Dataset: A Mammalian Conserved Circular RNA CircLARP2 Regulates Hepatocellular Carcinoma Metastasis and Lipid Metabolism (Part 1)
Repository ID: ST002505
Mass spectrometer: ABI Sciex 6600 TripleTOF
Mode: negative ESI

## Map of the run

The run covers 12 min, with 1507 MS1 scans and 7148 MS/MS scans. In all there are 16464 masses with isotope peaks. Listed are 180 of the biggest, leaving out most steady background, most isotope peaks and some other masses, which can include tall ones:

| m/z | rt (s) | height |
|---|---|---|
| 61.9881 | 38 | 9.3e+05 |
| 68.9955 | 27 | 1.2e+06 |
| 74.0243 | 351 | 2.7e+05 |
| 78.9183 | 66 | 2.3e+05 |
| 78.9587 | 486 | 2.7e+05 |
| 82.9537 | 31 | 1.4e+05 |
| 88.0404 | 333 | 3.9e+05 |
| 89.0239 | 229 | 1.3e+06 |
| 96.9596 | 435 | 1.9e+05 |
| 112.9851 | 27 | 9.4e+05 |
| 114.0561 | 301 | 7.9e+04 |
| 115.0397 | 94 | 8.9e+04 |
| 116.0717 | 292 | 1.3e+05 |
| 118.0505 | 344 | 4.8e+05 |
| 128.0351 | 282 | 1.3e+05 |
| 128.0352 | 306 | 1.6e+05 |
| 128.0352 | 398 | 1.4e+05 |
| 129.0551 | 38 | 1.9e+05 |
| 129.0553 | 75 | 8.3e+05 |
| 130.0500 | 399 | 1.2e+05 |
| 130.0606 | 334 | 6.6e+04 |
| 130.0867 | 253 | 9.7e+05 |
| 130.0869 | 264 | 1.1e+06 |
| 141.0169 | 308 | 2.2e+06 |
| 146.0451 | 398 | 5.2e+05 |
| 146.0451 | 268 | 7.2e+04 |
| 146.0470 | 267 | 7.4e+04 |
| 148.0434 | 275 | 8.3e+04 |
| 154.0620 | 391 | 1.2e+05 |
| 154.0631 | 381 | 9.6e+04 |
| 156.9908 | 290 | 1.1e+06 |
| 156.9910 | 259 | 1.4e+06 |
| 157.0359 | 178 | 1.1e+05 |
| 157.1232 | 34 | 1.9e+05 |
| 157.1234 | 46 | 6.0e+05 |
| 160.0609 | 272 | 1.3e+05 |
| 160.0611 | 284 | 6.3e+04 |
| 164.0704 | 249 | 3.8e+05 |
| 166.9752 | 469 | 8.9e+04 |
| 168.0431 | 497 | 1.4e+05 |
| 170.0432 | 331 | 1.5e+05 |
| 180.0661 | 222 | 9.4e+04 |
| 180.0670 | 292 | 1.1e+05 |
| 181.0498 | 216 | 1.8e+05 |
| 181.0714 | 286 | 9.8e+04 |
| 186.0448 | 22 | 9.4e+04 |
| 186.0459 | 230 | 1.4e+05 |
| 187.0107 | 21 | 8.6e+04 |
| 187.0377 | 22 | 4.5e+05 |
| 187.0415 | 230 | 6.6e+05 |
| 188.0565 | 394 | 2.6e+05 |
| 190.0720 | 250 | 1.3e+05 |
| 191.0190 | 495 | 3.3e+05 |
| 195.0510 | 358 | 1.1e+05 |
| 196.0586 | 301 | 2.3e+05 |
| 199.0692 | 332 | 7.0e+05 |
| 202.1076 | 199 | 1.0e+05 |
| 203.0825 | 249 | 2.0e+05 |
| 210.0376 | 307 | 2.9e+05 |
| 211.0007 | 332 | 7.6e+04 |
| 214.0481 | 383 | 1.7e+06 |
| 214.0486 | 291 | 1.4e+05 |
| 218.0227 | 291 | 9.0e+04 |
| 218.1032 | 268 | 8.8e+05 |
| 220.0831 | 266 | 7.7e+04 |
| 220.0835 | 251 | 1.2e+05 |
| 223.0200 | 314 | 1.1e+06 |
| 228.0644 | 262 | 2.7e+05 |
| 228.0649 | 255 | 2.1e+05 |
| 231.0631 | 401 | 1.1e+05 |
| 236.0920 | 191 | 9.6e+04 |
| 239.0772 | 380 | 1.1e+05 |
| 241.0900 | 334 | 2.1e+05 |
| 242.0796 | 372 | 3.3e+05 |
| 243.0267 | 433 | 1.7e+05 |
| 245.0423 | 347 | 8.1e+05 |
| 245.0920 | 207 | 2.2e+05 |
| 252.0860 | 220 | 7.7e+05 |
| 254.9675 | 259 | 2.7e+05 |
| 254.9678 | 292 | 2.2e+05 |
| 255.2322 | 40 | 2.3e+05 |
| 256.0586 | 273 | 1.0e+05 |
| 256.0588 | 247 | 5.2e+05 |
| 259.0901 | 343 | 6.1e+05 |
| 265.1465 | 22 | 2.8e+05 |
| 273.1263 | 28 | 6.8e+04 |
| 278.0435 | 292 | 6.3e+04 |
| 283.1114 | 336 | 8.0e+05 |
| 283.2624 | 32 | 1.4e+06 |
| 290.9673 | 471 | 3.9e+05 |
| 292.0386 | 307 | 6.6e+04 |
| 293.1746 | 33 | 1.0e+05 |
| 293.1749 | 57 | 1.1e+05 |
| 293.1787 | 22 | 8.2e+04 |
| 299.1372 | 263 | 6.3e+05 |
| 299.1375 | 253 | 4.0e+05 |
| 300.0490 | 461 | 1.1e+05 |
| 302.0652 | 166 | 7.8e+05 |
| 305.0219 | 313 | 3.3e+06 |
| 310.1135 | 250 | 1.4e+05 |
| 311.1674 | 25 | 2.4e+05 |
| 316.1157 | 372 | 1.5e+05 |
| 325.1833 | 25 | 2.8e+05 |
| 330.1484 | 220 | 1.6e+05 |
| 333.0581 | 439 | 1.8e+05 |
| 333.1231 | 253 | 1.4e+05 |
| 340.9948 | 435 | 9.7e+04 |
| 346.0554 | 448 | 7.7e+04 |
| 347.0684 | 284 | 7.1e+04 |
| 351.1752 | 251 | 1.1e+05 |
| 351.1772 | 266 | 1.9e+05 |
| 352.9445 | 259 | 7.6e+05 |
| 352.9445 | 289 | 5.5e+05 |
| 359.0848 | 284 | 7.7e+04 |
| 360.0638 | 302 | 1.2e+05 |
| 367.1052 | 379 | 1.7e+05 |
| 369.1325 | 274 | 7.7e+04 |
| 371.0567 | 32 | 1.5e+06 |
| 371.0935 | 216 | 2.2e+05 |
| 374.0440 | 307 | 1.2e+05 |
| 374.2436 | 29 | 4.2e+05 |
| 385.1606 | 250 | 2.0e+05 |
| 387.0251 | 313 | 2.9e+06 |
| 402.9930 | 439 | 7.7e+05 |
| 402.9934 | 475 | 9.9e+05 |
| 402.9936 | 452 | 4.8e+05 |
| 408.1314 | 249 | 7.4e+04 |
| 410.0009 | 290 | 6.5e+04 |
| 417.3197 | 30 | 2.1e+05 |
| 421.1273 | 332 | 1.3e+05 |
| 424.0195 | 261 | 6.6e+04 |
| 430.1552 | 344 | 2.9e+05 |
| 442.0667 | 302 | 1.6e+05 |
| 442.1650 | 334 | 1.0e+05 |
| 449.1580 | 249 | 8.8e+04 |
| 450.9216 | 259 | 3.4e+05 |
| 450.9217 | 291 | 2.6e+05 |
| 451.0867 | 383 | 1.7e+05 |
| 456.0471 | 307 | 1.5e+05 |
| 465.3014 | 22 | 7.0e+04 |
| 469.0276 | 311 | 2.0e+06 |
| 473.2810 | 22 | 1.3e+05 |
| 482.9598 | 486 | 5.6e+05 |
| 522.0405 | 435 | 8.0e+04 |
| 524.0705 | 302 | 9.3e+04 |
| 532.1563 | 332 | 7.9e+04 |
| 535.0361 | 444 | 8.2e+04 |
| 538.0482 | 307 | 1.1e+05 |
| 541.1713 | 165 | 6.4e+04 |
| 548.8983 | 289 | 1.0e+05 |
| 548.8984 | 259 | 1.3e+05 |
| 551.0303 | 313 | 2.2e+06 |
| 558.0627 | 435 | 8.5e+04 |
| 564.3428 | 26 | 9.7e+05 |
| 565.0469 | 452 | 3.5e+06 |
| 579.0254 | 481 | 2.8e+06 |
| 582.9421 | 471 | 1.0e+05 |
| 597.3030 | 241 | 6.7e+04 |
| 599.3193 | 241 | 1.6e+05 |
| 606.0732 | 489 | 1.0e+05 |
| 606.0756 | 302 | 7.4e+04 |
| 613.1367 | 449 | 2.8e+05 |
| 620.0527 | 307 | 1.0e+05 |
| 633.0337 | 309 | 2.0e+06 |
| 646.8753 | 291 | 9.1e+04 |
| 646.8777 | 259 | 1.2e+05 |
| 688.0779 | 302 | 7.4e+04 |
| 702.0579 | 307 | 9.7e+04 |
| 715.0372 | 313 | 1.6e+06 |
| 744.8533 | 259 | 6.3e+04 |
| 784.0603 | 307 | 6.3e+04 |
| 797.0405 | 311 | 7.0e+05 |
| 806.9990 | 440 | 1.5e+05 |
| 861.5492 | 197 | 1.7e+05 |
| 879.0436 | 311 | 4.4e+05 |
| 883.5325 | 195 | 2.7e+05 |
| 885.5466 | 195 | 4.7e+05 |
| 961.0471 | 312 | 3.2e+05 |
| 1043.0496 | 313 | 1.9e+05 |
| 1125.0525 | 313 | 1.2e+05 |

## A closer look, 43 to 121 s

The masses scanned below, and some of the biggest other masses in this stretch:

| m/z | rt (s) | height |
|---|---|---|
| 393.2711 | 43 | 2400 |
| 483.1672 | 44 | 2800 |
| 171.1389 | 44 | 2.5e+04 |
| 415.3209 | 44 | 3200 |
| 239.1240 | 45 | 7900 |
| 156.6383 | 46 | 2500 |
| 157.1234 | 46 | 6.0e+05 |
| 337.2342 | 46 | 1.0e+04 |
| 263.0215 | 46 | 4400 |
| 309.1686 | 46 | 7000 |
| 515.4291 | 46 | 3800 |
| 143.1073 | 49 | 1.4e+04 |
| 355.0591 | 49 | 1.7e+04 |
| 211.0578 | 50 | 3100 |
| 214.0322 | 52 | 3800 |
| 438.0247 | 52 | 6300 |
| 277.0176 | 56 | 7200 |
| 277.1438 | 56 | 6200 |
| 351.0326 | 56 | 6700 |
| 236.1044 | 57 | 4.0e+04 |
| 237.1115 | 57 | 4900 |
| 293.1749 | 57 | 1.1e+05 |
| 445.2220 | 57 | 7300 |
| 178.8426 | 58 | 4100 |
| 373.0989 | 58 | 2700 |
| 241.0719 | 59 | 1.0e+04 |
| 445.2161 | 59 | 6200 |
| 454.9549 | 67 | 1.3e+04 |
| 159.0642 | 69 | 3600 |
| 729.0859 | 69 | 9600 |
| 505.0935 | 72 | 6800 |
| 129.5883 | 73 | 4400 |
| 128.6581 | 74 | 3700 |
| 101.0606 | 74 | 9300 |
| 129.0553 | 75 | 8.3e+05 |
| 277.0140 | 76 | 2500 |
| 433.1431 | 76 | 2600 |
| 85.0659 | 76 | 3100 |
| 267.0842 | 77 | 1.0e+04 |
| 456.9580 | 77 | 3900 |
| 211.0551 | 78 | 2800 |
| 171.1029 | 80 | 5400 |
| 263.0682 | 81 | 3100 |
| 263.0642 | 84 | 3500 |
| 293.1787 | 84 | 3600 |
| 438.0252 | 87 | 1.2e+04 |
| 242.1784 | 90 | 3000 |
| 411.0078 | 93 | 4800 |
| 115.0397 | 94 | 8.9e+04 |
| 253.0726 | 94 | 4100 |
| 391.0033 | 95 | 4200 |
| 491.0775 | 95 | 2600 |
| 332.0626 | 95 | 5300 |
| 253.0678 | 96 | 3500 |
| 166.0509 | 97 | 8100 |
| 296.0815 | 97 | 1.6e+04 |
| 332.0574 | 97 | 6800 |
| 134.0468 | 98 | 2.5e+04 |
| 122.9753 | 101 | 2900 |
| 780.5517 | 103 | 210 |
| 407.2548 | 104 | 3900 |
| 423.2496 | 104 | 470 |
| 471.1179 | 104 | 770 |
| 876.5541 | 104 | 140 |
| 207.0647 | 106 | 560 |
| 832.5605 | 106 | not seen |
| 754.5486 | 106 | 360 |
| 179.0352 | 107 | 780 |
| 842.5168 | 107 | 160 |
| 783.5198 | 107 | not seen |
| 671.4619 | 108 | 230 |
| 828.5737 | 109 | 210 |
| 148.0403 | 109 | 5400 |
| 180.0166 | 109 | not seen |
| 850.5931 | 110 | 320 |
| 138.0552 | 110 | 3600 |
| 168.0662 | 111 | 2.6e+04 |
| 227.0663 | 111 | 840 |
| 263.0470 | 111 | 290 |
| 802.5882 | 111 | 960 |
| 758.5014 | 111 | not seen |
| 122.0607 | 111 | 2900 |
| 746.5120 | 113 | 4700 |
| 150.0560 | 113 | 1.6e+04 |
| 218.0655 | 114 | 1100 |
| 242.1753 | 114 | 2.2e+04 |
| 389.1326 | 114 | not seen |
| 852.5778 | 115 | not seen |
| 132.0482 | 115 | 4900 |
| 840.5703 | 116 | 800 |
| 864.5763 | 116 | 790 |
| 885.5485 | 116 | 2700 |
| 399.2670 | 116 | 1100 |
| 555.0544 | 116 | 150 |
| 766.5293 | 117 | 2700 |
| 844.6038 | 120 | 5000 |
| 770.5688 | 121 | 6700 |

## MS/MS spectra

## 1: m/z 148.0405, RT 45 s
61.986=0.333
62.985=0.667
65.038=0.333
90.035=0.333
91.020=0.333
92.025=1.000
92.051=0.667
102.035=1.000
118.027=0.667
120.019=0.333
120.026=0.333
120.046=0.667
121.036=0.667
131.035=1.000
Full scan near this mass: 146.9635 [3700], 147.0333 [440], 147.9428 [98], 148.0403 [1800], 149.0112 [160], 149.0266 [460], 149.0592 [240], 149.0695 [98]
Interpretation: The ion is C8H6NO2-.
Peak formulas, by exact mass:
- 65.038: C5H5- loss of C3HNO2
- 90.035: C6H4N- loss of C2H2O2
- 92.051: C6H6N- loss of C2O2
- 102.035: C7H4N- loss of CH2O2
- 120.046: C7H6NO- loss of CO

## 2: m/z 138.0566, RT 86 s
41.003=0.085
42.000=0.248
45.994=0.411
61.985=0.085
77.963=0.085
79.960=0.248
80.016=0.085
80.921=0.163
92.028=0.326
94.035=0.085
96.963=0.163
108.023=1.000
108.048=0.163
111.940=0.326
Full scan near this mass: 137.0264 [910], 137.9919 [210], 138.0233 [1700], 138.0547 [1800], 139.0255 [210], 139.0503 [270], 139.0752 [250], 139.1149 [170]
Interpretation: The ion is C7H8NO2-. May be an in-source fragment.
Peak formulas, by exact mass:
- 41.003: C2HO- loss of C5H7NO
- 42.000: CNO- loss of C6H8O
- 80.016: C4H2NO- loss of C3H6O

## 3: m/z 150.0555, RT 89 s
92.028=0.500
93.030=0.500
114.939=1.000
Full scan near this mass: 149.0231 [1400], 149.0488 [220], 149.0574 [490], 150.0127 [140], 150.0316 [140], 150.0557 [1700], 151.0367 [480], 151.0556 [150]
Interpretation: Tentative composition C8H8NO2-. This scan alone may not settle the call. Much of the strong signal is not assigned to this ion.

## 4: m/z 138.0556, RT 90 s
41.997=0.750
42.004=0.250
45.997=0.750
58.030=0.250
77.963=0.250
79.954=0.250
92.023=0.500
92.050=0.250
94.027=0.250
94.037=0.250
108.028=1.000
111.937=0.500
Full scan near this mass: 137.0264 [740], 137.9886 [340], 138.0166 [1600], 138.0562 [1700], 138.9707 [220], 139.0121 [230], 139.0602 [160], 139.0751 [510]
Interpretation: The ion is C7H8NO2-. This scan alone may not settle the call. Much of the strong signal is not assigned to this ion. The spectrum may be mixed.

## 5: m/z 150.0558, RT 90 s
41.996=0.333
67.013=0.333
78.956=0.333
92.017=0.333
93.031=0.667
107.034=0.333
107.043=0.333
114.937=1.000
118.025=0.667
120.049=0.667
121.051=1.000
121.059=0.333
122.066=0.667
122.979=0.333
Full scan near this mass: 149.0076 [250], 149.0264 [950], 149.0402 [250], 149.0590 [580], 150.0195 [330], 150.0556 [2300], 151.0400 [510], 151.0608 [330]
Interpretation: Tentative composition C8H8NO2-. This scan alone may not settle the call. Much of the strong signal is not assigned to this ion.

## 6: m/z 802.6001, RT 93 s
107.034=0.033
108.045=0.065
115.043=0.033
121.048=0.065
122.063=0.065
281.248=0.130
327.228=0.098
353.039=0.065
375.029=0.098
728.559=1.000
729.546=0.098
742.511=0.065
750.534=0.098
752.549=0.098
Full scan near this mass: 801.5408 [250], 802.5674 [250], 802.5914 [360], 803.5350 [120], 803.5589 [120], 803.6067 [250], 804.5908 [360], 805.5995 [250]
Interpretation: Tentative composition C44H85NO9P-. Likely class: Glycerophospholipids.
Peak formulas, by exact mass:
- 108.045: C6H6NO-
- 281.248: C18H33O2-
- 728.559: C41H79NO7P- loss of C3H6O2
- 729.546: C41H78O8P- loss of C3H7NO

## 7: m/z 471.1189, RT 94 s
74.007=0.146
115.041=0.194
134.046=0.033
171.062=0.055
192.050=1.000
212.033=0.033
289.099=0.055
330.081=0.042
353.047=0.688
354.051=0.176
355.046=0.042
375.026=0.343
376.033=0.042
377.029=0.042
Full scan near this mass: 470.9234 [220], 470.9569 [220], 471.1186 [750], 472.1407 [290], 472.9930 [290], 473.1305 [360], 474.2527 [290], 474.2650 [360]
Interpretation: Ranked ion formulas (unconfirmed): C26H19N2O7- 0.09.

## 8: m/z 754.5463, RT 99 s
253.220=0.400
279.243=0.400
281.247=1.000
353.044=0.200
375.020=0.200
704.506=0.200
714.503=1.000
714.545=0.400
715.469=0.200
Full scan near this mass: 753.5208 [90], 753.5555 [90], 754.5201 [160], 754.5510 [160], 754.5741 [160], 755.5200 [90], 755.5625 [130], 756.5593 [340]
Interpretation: Tentative composition C42H77NO8P-. Another ion of the same compound would help confirm this. The spectrum may be mixed.
Peak formulas, by exact mass:
- 253.220: C16H29O2-
- 281.247: C18H33O2-
- 714.503: C39H73NO8P- loss of C3H4

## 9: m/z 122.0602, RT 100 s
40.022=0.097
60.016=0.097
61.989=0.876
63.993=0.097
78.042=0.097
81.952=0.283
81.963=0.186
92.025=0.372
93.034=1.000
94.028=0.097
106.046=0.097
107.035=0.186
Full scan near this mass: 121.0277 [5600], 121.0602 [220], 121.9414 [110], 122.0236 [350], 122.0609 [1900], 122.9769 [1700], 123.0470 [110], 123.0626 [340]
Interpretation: Tentative composition C7H8NO-.

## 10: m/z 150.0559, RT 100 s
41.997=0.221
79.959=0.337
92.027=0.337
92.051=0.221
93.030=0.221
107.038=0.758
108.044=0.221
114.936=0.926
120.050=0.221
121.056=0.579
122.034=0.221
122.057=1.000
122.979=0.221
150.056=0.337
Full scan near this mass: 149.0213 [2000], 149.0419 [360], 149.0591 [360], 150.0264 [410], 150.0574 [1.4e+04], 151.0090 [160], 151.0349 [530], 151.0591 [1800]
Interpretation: Tentative composition C8H8NO2-. This scan alone may not settle the call. Much of the strong signal is not assigned to this ion.

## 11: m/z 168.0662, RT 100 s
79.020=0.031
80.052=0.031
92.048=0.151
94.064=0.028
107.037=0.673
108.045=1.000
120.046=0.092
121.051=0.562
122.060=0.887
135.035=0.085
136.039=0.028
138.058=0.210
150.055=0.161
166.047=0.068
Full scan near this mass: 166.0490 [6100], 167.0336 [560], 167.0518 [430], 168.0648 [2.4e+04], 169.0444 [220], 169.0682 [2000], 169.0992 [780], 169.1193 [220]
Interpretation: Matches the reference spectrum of pyridoxine. Formula C8H11NO3, ion [M-H]-, structure Cc1ncc(CO)c(CO)c1O.
Peak formulas, by exact mass:
- 80.052: C5H6N- loss of C3H4O3
- 108.045: C6H6NO- loss of C2H4O2
- 120.046: C7H6NO- loss of CH4O2
- 122.060: C7H8NO- loss of CH2O2
- 150.055: C8H8NO2- loss of H2O

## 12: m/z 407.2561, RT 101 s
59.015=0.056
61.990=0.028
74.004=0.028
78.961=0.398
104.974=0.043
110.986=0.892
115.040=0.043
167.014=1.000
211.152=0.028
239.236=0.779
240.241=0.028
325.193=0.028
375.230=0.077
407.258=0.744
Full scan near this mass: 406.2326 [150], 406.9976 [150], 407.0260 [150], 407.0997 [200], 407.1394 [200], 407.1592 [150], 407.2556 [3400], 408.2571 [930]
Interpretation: The ion is C20H40O6P-.
Peak formulas, by exact mass:
- 59.015: C2H3O2-
- 104.974: C2H2O3P-
- 110.986: CH4O4P-
- 115.040: C5H7O3-
- 239.236: C16H31O-
- 375.230: C19H36O5P- loss of CH4O
- 407.258: C20H40O6P- precursor

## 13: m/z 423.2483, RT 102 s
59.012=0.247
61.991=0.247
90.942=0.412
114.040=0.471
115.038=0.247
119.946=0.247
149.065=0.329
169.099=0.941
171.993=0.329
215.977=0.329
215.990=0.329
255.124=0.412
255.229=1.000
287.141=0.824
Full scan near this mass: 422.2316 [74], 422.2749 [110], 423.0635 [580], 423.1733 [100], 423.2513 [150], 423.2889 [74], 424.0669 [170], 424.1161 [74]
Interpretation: The ion is C20H40O7P-. This scan alone may not settle the call. Much of the strong signal is not assigned to this ion. The spectrum may be mixed.

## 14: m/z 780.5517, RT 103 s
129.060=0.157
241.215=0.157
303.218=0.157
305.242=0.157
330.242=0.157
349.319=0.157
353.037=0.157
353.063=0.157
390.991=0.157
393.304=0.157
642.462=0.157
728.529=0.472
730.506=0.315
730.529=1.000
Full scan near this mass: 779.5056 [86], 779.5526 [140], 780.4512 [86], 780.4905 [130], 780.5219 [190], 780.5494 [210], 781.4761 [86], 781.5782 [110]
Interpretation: Tentative composition C42H80NNaO8P-. Another ion of the same compound would help confirm this. The spectrum may be mixed.

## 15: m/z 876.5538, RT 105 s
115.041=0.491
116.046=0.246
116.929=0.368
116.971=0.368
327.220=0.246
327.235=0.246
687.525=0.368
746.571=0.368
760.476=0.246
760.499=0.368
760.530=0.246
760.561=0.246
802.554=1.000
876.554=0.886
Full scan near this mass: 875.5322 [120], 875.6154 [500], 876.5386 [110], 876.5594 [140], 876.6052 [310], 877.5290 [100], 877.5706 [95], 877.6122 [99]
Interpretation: A weak lead: PC 44:12, C52H80NO8P, [M-H]-. The spectrum may be mixed.
Peak formulas, by exact mass:
- 115.041: C5H7O3-
- 327.235: C22H31O2-
- 802.554: C50H77NO5P- loss of C2H2O3
- 876.554: C52H79NO8P- precursor

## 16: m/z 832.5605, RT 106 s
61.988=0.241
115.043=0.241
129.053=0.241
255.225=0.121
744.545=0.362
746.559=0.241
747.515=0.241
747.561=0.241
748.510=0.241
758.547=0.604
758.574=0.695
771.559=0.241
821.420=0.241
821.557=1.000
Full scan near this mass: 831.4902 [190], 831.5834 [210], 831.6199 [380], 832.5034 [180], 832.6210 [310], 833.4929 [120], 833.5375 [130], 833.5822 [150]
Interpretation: Precursor loses C3H2O3 to 746.559.

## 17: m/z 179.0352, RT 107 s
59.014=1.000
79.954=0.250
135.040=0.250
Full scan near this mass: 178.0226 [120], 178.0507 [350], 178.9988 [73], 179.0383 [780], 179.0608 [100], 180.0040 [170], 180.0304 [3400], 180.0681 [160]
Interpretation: Likely formula C9H8O4 ([M-H]-, ion C9H7O4-).
Possible structures for C9H8O4 [M-H]- (probability):
- 24% 3-hydroxy-3-(2-hydroxyphenyl)prop-2-enoic acid, O=C(O)C=C(O)c1ccccc1O
- 7% 2-(6-oxo-4,5-dihydrocyclopenta[b]furan-4-yl)acetic acid, O=C(O)CC1CC(=O)c2occc21
- 6% 2-(4-oxo-5,6-dihydrocyclopenta[b]furan-6-yl)acetic acid, O=C(O)CC1CC(=O)c2ccoc21
- 63% other
Peak formulas, by exact mass:
- 59.014: C2H3O2-

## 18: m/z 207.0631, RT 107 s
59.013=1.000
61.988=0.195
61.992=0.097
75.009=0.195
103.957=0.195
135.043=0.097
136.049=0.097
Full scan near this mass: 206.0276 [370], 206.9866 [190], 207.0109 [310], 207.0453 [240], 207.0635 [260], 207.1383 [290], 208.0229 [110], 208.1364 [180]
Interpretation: Small ions: 75.009 C2H3O3-, 59.013 C2H3O2-. The spectrum may be mixed.

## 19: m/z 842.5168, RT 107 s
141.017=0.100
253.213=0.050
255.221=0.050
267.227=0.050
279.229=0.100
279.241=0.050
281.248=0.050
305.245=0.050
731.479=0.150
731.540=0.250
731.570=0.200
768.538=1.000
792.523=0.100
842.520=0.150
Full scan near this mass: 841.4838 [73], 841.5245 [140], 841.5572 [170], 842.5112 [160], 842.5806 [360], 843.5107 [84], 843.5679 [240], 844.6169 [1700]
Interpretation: Tentative composition C44H77NO12P-. The spectrum may be mixed.

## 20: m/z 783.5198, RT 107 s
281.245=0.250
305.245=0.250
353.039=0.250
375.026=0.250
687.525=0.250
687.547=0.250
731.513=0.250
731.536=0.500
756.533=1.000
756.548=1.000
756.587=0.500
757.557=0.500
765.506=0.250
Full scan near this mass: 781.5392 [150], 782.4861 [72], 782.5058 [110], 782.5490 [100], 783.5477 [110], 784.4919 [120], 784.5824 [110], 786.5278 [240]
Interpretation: Tentative composition C43H76O10P-.

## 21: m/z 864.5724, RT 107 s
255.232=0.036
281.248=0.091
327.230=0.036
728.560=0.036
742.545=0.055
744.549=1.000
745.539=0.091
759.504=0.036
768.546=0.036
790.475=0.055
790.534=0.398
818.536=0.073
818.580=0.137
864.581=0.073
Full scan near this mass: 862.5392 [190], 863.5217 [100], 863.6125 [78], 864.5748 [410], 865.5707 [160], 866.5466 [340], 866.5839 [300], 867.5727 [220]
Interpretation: A weak lead: PE 42:6, C47H82NO8P, [M+HCOO]-.
Peak formulas, by exact mass:
- 281.248: C18H33O2-
- 745.539: C41H78O9P-
- 790.534: C45H77NO8P- loss of C3H6O2
- 818.536: C46H77NO9P- loss of C2H6O
- 864.581: C48H83NO10P- precursor

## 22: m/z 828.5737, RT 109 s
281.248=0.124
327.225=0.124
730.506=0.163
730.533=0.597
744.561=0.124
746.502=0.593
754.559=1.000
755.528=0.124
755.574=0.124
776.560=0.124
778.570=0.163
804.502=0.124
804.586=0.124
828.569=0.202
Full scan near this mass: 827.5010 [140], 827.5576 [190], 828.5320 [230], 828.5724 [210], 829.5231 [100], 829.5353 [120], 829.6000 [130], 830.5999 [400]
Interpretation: Tentative composition C45H83NO10P-. This scan alone may not settle the call. The spectrum may be mixed.

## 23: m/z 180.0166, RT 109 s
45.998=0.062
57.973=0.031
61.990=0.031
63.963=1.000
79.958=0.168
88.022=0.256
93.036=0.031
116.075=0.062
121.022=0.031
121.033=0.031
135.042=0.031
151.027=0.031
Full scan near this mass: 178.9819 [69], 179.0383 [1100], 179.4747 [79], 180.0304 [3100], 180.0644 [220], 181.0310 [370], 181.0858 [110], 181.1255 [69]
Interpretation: Ranked ion formulas (unconfirmed): C5H10NO2S2- 0.35.

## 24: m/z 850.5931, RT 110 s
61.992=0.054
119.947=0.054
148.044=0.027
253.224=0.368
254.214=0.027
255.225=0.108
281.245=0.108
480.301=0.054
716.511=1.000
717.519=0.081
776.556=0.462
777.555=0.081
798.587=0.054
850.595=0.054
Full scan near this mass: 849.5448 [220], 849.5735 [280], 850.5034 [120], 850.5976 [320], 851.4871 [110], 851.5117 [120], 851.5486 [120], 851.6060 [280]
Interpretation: The ion is C48H85NO9P-. This scan alone may not settle the call.

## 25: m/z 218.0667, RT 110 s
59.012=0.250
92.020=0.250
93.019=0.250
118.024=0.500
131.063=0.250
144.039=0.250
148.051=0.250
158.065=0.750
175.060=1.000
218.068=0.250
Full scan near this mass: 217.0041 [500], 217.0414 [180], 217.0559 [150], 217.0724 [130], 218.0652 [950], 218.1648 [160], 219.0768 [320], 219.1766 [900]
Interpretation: Tentative composition C9H8N5O2-. This scan alone may not settle the call. Much of the strong signal is not assigned to this ion.

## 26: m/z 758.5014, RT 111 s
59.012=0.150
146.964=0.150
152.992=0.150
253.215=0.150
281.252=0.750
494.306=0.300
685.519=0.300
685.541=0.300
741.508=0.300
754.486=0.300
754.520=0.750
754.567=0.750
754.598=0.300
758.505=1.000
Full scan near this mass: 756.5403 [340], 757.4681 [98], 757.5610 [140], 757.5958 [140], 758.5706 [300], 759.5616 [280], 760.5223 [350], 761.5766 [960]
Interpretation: Tentative composition C40H73NO10P-.

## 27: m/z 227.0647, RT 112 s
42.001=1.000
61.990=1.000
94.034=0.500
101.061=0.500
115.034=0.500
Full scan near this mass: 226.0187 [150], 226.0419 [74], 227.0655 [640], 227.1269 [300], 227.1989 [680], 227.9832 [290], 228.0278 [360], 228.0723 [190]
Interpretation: Tentative composition C9H11N2O5-. This scan alone may not settle the call. Much of the strong signal is not assigned to this ion. The spectrum may be mixed.

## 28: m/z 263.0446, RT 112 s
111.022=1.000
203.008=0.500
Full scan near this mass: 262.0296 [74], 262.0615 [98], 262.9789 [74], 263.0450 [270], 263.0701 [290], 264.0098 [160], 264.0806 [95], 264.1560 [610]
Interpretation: Tentative composition C9H12ClN2O5-. Another ion of the same compound would help confirm this. The spectrum may be mixed.

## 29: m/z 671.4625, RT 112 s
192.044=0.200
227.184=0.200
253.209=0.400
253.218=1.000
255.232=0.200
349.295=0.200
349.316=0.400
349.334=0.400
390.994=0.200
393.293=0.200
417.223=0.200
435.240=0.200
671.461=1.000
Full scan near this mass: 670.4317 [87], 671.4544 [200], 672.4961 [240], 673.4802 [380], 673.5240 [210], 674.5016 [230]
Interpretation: A weak lead: PA 34:2, C37H69O8P, [M-H]-.
Peak formulas, by exact mass:
- 253.218: C16H29O2-
- 255.232: C16H31O2-
- 349.295: C19H41O5-
- 671.461: C37H68O8P- precursor

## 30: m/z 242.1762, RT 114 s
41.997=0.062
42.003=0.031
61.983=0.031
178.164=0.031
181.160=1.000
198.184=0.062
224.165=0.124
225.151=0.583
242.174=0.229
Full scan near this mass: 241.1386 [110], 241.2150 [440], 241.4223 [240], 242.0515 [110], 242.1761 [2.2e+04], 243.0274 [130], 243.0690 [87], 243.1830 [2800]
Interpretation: The ion is C13H24NO3-.
Peak formulas, by exact mass:
- 41.997: CNO-
- 181.160: C12H21O- loss of CH3NO2
- 224.165: C13H22NO2- loss of H2O
- 225.151: C13H21O3- loss of NH3
- 242.174: C13H24NO3- precursor

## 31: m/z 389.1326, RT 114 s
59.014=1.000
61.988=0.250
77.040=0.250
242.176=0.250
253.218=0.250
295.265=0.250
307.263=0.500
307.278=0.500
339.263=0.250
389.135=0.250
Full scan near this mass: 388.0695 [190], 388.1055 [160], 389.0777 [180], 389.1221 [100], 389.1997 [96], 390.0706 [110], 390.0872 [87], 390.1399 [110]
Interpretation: Small ions: 77.040 C6H5-, 59.014 C2H3O2-.

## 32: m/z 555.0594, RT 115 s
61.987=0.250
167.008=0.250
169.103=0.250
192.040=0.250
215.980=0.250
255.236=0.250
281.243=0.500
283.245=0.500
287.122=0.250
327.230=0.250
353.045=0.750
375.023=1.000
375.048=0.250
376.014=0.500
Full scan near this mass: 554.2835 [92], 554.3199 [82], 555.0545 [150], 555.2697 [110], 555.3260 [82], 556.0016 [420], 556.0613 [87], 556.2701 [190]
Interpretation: Unassigned. The spectrum may be mixed.

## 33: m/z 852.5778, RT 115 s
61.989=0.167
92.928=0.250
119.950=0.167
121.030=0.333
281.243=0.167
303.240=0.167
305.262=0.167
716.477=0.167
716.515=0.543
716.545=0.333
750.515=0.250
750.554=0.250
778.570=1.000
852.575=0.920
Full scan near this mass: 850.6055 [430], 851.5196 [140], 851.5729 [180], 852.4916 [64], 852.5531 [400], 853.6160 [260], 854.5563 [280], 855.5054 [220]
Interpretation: Tentative composition C47H83NO10P-. Likely class: Glycerophospholipids.
Peak formulas, by exact mass:
- 121.030: C7H5O2-
- 778.570: C45H81NO7P- loss of C2H2O3
- 852.575: C47H83NO10P- precursor

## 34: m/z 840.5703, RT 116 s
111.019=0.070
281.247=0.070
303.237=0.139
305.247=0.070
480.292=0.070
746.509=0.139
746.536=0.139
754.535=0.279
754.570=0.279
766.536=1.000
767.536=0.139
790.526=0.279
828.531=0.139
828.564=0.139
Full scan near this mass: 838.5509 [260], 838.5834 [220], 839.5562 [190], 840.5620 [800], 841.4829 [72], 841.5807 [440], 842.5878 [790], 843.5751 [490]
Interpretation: Tentative composition C46H83NO10P-.
Peak formulas, by exact mass:
- 281.247: C18H33O2-
- 305.247: C20H33O2-
- 746.509: C43H73NO7P-
- 746.536: C40H77NO9P- loss of C6H6O
- 754.535: C42H77NO8P- loss of C4H6O2
- 754.570: C43H81NO7P- loss of C3H2O3
- 766.536: C43H77NO8P- loss of C3H6O2

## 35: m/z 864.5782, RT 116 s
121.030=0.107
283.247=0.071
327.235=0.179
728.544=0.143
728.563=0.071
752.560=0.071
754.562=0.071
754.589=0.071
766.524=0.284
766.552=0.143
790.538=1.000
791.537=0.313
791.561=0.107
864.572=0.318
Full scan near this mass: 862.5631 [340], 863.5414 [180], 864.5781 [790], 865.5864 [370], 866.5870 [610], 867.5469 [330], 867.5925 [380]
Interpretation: Tentative composition C46H84NNaO10P-. Another ion of the same compound would help confirm this.
Peak formulas, by exact mass:
- 121.030: C7H5O2-
- 327.235: C22H31O2-
- 864.572: C46H84NNaO10P- precursor

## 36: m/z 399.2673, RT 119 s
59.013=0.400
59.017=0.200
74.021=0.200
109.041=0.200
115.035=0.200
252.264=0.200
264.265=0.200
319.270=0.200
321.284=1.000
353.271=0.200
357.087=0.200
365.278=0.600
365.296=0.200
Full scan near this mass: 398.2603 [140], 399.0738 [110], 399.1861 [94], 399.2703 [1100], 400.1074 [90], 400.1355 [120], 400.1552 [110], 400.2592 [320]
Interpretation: Precursor loses H2S to 365.278. Small ions: 59.013 C2H3O2-.

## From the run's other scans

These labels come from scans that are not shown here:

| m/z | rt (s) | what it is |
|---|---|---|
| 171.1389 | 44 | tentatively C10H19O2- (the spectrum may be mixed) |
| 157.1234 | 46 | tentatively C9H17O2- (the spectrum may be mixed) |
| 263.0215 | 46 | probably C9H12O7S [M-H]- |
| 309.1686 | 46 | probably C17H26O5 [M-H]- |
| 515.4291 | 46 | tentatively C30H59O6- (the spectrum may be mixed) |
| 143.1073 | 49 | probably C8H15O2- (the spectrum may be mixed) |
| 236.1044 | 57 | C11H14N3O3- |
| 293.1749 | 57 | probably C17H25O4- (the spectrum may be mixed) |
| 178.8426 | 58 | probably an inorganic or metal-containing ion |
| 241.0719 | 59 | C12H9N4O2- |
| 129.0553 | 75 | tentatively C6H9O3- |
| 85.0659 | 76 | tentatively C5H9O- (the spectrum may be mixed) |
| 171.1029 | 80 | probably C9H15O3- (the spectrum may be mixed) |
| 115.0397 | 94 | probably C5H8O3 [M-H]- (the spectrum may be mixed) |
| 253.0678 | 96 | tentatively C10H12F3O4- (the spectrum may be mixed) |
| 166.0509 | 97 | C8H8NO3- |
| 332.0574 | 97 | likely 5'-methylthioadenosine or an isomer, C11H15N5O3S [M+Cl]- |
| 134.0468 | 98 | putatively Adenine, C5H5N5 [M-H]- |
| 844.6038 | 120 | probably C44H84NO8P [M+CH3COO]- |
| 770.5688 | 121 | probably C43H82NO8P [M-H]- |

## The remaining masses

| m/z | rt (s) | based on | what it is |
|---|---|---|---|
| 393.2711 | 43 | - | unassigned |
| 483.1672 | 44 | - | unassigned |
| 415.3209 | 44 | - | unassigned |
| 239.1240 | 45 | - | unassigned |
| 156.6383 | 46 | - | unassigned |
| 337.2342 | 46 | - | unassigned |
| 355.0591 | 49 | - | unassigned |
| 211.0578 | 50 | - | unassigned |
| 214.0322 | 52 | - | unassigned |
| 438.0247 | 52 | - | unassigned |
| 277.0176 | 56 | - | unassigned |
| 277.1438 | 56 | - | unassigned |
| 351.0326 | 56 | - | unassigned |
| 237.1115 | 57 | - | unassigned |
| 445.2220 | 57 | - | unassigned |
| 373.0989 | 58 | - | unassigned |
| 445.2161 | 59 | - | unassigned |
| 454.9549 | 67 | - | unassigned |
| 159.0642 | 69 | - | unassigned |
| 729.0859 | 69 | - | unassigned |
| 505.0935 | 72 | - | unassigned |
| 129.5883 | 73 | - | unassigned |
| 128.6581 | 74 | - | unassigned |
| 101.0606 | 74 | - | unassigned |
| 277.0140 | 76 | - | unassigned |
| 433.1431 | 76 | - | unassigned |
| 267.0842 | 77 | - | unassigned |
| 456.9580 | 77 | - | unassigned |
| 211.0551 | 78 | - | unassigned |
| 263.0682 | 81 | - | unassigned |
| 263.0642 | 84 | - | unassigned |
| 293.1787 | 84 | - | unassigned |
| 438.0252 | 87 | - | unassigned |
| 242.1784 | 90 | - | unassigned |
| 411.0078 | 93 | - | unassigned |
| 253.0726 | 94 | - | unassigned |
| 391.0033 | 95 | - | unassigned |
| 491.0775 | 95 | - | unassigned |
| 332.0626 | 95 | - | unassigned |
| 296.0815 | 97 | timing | probably [M-H]- of the molecule that gives 332.0574 (likely 5'-methylthioadenosine or an isomer) |
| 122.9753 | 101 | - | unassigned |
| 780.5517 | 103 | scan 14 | tentatively C42H80NNaO8P- (the spectrum may be mixed) |
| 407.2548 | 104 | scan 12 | C20H40O6P- |
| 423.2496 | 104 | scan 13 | probably C20H40O7P- (the spectrum may be mixed) |
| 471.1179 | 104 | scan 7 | unassigned |
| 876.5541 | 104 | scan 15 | tentatively PC 44:12, C52H80NO8P [M-H]- (the spectrum may be mixed) |
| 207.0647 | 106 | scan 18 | unassigned |
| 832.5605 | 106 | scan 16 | unassigned |
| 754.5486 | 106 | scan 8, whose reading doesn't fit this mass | unassigned |
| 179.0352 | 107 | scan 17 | probably C9H8O4 [M-H]- |
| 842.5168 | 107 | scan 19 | tentatively C44H77NO12P- (the spectrum may be mixed) |
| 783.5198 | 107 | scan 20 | tentatively C43H76O10P- (not in the survey scan, so doubtful) |
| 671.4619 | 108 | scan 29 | tentatively PA 34:2, C37H69O8P [M-H]- |
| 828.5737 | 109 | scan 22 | tentatively C45H83NO10P- (the spectrum may be mixed) |
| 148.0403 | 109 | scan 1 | C8H6NO2- |
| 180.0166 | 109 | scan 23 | unassigned |
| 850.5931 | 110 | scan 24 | probably C48H85NO9P- |
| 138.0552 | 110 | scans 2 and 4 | C7H8NO2- |
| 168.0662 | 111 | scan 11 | putatively pyridoxine, C8H11NO3 [M-H]- |
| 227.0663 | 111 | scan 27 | tentatively C9H11N2O5- (the spectrum may be mixed) |
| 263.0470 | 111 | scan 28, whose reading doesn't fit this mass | unassigned |
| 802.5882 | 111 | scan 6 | tentatively C44H85NO9P- |
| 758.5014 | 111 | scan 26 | tentatively C40H73NO10P- (not in the survey scan, so doubtful) |
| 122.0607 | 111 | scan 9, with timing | C7H8NO-, probably an in-source fragment of the molecule that gives 168.0662 (putatively pyridoxine) |
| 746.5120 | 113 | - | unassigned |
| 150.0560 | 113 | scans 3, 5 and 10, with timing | C8H8NO2-, probably an in-source fragment of the molecule that gives 168.0662 (putatively pyridoxine) |
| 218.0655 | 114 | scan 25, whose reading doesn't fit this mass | unassigned |
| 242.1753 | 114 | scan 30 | C13H24NO3- |
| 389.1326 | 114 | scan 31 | unassigned |
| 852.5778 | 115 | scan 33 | tentatively C47H83NO10P- (not in the survey scan, so doubtful) |
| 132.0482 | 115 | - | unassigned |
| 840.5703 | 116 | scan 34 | tentatively C46H83NO10P- |
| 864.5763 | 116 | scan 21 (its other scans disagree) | tentatively PE 42:6, C47H82NO8P [M+HCOO]- |
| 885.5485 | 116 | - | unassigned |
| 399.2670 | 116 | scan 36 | unassigned |
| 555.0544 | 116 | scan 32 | unassigned |
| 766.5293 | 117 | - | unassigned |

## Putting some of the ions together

- At 97 s, 2 masses probably come from one molecule, likely 5'-methylthioadenosine or an isomer (C11H15N5O3S): 332.0574 [M+Cl]- and 296.0815 [M-H]-.
- At 111 s, 3 masses probably come from one molecule, putatively pyridoxine (C8H11NO3): 168.0662 [M-H]-, 122.0607 fragment and 150.0560 fragment.